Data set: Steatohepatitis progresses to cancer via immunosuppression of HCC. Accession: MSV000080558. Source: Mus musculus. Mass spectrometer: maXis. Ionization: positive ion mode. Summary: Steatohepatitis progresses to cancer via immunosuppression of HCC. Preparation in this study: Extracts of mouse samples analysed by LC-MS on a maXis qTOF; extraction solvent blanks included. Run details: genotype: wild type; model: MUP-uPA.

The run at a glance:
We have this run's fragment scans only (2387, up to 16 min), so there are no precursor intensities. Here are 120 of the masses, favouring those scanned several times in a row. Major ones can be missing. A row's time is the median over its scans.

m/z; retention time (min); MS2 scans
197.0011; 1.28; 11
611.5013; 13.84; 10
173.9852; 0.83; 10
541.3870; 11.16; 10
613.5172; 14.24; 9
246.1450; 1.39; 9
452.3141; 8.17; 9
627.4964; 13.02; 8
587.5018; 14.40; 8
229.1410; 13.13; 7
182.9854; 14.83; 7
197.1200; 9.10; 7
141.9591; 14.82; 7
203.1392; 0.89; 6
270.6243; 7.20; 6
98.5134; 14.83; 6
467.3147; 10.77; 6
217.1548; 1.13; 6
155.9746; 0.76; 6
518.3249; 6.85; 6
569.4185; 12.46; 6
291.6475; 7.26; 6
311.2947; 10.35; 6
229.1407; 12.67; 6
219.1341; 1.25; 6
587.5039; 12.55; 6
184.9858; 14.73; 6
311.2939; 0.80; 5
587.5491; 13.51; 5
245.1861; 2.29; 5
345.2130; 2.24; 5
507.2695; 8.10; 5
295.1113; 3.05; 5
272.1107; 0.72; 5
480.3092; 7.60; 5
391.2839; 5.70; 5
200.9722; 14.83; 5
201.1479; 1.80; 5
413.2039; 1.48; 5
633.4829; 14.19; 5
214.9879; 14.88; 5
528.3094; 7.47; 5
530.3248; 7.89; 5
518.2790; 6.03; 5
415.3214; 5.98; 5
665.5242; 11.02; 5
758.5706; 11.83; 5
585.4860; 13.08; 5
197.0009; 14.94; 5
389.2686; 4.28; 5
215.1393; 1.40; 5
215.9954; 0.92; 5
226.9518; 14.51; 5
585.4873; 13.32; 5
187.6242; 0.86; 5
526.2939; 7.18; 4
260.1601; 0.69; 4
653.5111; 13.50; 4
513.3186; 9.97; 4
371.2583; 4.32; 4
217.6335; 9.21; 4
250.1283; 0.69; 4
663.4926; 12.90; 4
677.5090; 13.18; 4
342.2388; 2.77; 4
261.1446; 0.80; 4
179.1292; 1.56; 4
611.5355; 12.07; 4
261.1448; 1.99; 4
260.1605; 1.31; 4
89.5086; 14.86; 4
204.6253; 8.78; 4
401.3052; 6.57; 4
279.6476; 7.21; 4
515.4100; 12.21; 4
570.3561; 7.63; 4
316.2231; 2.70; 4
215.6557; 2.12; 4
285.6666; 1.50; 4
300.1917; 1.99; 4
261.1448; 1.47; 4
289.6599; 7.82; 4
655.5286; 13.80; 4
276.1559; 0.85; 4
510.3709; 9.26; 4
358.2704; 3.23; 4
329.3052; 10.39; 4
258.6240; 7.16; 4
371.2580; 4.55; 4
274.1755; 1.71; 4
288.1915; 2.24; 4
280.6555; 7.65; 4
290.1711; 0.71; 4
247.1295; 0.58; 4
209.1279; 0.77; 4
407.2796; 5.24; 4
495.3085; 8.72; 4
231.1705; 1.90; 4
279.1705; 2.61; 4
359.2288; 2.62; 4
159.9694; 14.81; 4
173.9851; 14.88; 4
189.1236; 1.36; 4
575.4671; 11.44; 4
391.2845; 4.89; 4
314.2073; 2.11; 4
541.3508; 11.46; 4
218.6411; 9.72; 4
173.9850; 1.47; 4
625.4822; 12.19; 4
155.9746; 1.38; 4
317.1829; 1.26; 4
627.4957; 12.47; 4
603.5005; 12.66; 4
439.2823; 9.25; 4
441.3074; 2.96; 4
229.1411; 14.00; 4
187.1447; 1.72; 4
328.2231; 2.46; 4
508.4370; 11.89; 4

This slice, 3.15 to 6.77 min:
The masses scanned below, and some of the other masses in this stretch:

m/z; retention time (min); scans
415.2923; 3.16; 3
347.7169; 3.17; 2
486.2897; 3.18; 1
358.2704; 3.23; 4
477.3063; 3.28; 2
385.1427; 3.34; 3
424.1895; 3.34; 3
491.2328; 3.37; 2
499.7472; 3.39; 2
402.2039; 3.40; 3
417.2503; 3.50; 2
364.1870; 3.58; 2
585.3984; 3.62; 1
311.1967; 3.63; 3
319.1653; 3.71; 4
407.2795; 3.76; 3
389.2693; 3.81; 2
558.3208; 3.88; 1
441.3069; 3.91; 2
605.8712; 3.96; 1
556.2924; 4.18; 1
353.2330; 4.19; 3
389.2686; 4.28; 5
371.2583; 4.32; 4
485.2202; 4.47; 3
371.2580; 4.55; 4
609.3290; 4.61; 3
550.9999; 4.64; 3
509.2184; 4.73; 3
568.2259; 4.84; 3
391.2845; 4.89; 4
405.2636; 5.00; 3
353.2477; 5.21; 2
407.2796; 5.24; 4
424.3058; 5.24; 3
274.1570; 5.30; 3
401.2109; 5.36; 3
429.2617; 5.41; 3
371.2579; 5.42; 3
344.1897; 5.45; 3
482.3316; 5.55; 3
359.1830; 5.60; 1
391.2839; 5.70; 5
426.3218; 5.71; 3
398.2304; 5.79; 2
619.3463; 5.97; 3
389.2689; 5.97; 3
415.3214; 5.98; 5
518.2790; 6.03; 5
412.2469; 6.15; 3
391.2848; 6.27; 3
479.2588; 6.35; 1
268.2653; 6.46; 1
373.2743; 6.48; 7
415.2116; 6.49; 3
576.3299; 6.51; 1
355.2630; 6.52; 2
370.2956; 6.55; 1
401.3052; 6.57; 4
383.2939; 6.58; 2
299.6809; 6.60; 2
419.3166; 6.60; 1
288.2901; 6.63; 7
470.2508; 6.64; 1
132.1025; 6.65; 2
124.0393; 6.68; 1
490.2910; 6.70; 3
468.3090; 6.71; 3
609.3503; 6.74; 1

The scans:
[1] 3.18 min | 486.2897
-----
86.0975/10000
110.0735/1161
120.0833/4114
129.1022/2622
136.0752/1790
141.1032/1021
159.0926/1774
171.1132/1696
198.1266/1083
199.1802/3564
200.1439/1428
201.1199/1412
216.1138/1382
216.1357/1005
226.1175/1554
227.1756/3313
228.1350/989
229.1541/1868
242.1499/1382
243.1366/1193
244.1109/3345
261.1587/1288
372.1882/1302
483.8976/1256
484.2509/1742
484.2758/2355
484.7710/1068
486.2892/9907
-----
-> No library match. No formula scored well. Fragments with one fitting formula: 171.1132 C8H15N2O2+, 159.0926 C10H11N2+, 141.1032 C7H13N2O+, 129.1022 C6H13N2O+. Possible markers: 159.0926 (tryptophan immonium).

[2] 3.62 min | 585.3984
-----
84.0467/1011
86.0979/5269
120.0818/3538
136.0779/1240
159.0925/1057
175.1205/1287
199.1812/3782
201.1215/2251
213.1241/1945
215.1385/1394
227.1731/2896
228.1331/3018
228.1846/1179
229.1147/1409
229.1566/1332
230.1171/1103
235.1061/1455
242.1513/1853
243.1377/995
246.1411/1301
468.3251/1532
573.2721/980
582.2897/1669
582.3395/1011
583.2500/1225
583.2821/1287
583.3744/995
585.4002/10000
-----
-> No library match. No formula scored well. Fragments with one fitting formula: 159.0925 C10H11N2+. Possible markers: 159.0925 (tryptophan immonium).

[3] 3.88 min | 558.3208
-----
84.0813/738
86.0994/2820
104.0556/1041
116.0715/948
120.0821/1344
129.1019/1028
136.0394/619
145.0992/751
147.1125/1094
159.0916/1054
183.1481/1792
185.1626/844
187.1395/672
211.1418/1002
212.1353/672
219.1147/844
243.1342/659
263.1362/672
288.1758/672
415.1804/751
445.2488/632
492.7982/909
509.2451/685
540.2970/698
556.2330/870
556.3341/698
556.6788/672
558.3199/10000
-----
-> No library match. No formula scored well. Fragments with one fitting formula: 136.0394 C7H6NO2+, 116.0715 C5H10NO2+, 84.0813 C5H10N+. Possible markers: 84.0813 (lysine or pipecolate immonium).

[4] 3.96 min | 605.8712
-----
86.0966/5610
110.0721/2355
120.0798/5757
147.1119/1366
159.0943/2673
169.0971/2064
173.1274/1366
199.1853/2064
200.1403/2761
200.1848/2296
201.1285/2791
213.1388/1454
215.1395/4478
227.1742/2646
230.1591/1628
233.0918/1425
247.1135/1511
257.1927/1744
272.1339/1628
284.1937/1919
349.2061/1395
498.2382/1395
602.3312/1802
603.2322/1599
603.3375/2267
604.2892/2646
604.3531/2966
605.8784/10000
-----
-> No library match. No formula scored well. Fragments with one fitting formula: 110.0721 C5H8N3+, 86.0966 C5H12N+. Possible markers: 110.0721 (histidine immonium), 86.0966 (leucine or isoleucine immonium).

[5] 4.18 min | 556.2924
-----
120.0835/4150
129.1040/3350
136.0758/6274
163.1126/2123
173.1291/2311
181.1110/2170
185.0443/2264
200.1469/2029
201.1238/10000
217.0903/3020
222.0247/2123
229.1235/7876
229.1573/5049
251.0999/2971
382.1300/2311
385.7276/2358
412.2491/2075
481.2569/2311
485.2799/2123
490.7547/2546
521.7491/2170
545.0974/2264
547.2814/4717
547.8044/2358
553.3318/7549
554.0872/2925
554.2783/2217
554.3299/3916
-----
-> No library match. No formula scored well. Fragments with one fitting formula: 173.1291 C8H17N2O2+, 163.1126 C11H15O+, 136.0758 C8H10NO+. Possible markers: 136.0758 (tyrosine immonium).

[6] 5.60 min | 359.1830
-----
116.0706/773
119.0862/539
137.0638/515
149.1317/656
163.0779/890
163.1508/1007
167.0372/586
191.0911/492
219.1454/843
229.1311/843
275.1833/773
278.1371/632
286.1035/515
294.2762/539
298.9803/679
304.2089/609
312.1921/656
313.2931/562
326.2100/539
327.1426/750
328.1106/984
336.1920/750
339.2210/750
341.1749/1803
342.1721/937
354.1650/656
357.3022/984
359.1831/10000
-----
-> Best ion formula, uncertain: C19H28NaO5+.

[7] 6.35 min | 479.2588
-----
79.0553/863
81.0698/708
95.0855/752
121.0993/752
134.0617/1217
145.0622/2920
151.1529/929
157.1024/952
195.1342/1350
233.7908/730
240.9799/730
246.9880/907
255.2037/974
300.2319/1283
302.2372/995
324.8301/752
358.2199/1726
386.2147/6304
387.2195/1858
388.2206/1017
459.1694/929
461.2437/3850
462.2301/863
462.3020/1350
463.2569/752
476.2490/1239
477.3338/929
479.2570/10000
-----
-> Best ion formula, uncertain: C25H39N2O5S+. This scan alone may not settle the call.

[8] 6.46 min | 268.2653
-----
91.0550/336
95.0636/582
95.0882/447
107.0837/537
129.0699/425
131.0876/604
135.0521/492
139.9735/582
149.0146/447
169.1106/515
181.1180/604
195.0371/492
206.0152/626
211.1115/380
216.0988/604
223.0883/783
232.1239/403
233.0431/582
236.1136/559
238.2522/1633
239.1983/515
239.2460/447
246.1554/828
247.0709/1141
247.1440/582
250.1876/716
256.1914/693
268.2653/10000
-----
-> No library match. No formula scored well.

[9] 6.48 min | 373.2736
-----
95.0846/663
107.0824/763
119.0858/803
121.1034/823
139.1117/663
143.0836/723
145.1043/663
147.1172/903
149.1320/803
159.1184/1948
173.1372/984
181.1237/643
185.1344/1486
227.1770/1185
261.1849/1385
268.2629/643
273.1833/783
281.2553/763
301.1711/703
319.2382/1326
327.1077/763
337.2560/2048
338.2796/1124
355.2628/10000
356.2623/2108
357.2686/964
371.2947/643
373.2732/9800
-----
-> Ion formula C24H37O3+; adduct and structure open.

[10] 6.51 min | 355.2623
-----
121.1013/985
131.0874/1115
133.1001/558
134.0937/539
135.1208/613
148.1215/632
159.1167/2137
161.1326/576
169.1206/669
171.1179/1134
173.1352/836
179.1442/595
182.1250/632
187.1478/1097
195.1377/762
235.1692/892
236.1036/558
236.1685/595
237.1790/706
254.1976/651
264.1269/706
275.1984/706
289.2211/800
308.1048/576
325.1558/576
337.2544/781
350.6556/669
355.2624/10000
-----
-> Best ion formula, uncertain: C24H35O2+. This scan alone may not settle the call.

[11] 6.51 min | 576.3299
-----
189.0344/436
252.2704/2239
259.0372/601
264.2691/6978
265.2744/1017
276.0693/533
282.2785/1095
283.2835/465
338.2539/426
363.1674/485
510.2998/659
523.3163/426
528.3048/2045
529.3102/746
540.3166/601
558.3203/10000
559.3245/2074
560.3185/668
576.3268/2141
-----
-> Best ion formula, uncertain: C28H51NO9P+. This spectrum alone may not be enough to confirm it.
Fragment ions: 259.0372 C10H12O6P+; 264.2691 C18H34N+; 338.2539 C16H36NO6+; 510.2998 C27H45NO6P+; 558.3203 C28H49NO8P+; 576.3268 C28H51NO9P+ precursor

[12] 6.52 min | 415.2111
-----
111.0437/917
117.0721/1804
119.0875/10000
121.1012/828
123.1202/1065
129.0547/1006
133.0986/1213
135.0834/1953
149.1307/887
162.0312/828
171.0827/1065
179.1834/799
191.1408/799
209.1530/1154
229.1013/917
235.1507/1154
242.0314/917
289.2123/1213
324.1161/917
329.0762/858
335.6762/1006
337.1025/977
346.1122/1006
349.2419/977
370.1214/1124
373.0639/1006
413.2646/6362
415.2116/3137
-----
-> Ion formula C24H31O6+; adduct and structure open. This scan alone may not settle the call. Much of the strong signal is not assigned to this ion.

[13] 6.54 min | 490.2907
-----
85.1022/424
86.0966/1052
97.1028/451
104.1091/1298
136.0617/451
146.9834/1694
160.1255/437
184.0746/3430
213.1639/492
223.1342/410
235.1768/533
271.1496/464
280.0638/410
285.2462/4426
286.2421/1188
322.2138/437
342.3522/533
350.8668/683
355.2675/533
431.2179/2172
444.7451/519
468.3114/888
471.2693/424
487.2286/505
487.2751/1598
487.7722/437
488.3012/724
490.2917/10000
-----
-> Probably LPC 14:0, C22H46NO7P, as [M+Na]+.
Fragment ions: 85.1022 C6H13+; 86.0966 C5H12N+; 136.0617 C4H10NO4+; 213.1639 C16H21+; 223.1342 C13H19O3+; 285.2462 C20H31N+•; 431.2179 C19H37NaO7P+; 490.2917 C22H46NNaO7P+ precursor

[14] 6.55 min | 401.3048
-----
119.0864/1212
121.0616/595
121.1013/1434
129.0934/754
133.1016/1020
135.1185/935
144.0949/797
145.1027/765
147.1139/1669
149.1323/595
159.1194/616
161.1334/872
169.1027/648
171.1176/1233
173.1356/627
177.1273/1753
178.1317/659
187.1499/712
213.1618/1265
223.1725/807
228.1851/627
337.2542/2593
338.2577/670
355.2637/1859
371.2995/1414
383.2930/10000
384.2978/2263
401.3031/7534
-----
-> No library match. No formula scored well. Precursor loses C2H6O to 355.2637. Fragments with one fitting formula: 171.1176 C13H15+, 161.1334 C12H17+, 133.1016 C10H13+, 121.1013 C9H13+, 119.0864 C9H11+.

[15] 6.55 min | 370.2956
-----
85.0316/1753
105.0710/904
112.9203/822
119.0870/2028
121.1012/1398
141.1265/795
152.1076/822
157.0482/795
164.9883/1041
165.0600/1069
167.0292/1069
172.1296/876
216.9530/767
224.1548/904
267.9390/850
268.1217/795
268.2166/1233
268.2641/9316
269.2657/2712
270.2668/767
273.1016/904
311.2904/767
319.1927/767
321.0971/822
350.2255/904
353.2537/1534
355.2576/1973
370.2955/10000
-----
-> Ion formula C21H40NO4+; adduct and structure open.

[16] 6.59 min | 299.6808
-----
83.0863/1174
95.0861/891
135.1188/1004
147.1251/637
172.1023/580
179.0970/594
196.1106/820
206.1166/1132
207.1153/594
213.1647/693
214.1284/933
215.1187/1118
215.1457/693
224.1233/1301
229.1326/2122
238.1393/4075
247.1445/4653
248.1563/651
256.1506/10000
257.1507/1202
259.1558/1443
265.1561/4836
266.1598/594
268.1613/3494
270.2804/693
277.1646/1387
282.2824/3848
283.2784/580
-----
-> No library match. No formula scored well. Fragments with one fitting formula: 95.0861 C7H11+, 83.0863 C6H11+.

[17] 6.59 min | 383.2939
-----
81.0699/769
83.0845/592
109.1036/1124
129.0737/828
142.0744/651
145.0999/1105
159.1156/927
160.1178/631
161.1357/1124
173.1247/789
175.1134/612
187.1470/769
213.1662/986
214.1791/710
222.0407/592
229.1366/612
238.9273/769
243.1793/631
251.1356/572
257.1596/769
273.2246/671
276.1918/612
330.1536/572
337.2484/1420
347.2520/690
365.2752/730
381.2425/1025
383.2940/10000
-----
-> Best ion formula, uncertain: C26H39O2+. This scan alone may not settle the call.

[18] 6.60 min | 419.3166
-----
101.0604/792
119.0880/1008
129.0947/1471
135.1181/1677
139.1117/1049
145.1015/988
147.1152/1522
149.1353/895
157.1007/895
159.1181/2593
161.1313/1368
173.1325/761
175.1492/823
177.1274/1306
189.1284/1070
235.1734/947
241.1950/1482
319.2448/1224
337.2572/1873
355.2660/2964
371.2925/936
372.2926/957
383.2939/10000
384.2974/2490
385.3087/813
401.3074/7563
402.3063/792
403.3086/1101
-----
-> C26H43O4+; most likely C26H42O4 as [M+H]+. No structure assigned.

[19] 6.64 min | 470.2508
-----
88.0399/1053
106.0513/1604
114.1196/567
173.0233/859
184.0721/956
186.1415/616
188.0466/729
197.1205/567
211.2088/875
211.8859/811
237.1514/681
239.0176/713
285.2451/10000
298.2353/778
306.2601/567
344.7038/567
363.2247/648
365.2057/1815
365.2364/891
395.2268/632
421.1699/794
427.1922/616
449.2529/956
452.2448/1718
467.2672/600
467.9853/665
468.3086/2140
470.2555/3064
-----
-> Best ion formula, uncertain: C20H41NO9P+.

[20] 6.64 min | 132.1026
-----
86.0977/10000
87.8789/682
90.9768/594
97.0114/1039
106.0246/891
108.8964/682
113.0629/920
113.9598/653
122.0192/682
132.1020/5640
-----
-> Best ion formula, uncertain: C6H14NO2+. This scan alone may not settle the call.
Fragment ions: 86.0977 C5H12N+; 132.1020 C6H14NO2+ precursor
Chance of each structure for C6H13NO2 [M+H]+: Leucine, CC(C)CC(N)C(=O)O 0.32; Isoleucine, CCC(C)C(N)C(=O)O 0.03; something else 0.65

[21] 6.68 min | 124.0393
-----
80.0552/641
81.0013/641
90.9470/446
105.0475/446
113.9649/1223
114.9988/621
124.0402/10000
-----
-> Best ion formula, uncertain: C6H6NO2+.

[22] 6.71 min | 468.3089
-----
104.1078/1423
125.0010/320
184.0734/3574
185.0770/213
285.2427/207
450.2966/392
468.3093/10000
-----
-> Elutes with scan 13, and the two masses fit one molecule, C22H46NO7P, as [M+Na]+ there and [M+H]+ here. Fragments are those of a lysophosphatidylcholine. Mass fits LPC 14:0, C22H46NO7P, as [M+H]+.
Fragment ions: 104.1078 C5H14NO+; 125.0010 C2H6O4P+; 184.0734 C5H15NO4P+; 285.2427 C17H33O3+; 468.3093 C22H47NO7P+ precursor

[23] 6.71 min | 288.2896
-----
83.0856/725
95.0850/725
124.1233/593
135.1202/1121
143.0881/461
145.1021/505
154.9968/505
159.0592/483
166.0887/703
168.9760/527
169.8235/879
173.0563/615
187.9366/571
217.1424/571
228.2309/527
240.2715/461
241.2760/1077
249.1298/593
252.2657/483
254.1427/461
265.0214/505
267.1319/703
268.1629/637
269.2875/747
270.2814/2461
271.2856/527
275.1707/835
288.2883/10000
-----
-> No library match. No formula scored well. Fragments with one fitting formula: 83.0856 C6H11+.

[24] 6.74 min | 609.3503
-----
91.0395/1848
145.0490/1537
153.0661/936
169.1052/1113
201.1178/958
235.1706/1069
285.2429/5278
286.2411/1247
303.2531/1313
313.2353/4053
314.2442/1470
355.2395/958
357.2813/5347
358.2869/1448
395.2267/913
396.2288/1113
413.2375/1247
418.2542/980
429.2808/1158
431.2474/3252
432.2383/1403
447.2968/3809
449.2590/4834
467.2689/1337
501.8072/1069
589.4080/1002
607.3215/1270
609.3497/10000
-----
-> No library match. No formula scored well. Fragments with one fitting formula: 153.0661 C7H9N2O2+, 91.0395 C3H7O3+.

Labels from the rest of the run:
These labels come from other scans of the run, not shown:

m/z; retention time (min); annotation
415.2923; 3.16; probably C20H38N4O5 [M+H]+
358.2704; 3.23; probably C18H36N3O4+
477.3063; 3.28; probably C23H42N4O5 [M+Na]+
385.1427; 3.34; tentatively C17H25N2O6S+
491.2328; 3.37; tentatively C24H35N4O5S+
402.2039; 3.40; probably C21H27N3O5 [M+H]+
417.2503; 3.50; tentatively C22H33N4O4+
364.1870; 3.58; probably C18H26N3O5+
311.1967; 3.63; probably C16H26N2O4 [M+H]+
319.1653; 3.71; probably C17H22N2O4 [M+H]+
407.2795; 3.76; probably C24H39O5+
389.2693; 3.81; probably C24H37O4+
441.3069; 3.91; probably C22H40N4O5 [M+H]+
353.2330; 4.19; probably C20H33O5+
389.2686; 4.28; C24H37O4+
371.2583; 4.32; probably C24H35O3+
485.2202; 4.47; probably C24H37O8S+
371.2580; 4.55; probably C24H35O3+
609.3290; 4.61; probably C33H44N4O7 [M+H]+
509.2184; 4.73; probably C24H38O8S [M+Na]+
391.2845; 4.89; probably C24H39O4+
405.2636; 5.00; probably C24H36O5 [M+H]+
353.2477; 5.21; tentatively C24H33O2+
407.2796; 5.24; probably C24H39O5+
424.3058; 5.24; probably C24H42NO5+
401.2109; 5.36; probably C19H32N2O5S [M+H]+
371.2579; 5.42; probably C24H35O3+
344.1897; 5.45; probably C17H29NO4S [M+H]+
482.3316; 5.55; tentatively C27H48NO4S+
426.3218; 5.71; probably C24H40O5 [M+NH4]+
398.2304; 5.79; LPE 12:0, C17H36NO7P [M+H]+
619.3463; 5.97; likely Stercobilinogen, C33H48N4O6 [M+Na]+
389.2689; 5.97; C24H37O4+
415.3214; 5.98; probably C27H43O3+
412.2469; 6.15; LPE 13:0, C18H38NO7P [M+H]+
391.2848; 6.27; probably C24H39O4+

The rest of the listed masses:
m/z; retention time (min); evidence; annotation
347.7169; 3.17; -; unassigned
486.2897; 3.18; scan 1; unassigned
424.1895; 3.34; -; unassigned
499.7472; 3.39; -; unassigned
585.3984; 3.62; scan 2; unassigned
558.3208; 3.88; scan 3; unassigned
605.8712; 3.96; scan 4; unassigned
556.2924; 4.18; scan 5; unassigned
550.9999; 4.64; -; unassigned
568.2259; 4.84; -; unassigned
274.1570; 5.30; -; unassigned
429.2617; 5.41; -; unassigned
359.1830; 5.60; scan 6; tentatively C19H28NaO5+
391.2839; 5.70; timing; probably [M+H-H2O]+ of the molecule that gives 426.3218 (C24H40O5)
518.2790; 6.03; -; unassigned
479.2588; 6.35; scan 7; tentatively C25H39N2O5S+
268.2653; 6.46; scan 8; unassigned
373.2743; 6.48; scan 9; probably C24H37O3+
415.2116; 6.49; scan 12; probably C24H31O6+ (the spectrum may be mixed)
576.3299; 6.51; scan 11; tentatively C28H51NO9P+
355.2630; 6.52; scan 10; tentatively C24H35O2+
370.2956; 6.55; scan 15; probably C21H40NO4+
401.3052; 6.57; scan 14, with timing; probably [M+H-H2O]+ of the molecule that gives 419.3166 (C26H42O4)
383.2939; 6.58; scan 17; tentatively C26H39O2+
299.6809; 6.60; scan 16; unassigned
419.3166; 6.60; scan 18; probably C26H42O4 [M+H]+
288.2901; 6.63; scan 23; unassigned
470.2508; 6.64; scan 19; tentatively C20H41NO9P+
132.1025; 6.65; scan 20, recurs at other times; tentatively C6H14NO2+ (perhaps background, or a peak's tail)
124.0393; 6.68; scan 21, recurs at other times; tentatively C6H6NO2+ (perhaps background, or a peak's tail)
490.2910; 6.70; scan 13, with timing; probably [M+Na]+ of the molecule that gives 468.3090 (LPC 14:0)
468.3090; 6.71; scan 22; LPC 14:0, C22H46NO7P [M+H]+
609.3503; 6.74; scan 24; unassigned

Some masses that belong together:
- At 5.71 min, 2 masses probably come from one molecule, C24H40O5: 426.3218 [M+NH4]+ and 391.2839 [M+H-H2O]+.
- At 6.60 min, 2 masses probably come from one molecule, C26H42O4: 419.3166 [M+H]+ and 401.3052 [M+H-H2O]+.
- At 6.71 min, 2 masses probably come from one molecule, LPC 14:0 (C22H46NO7P): 468.3090 [M+H]+ and 490.2910 [M+Na]+.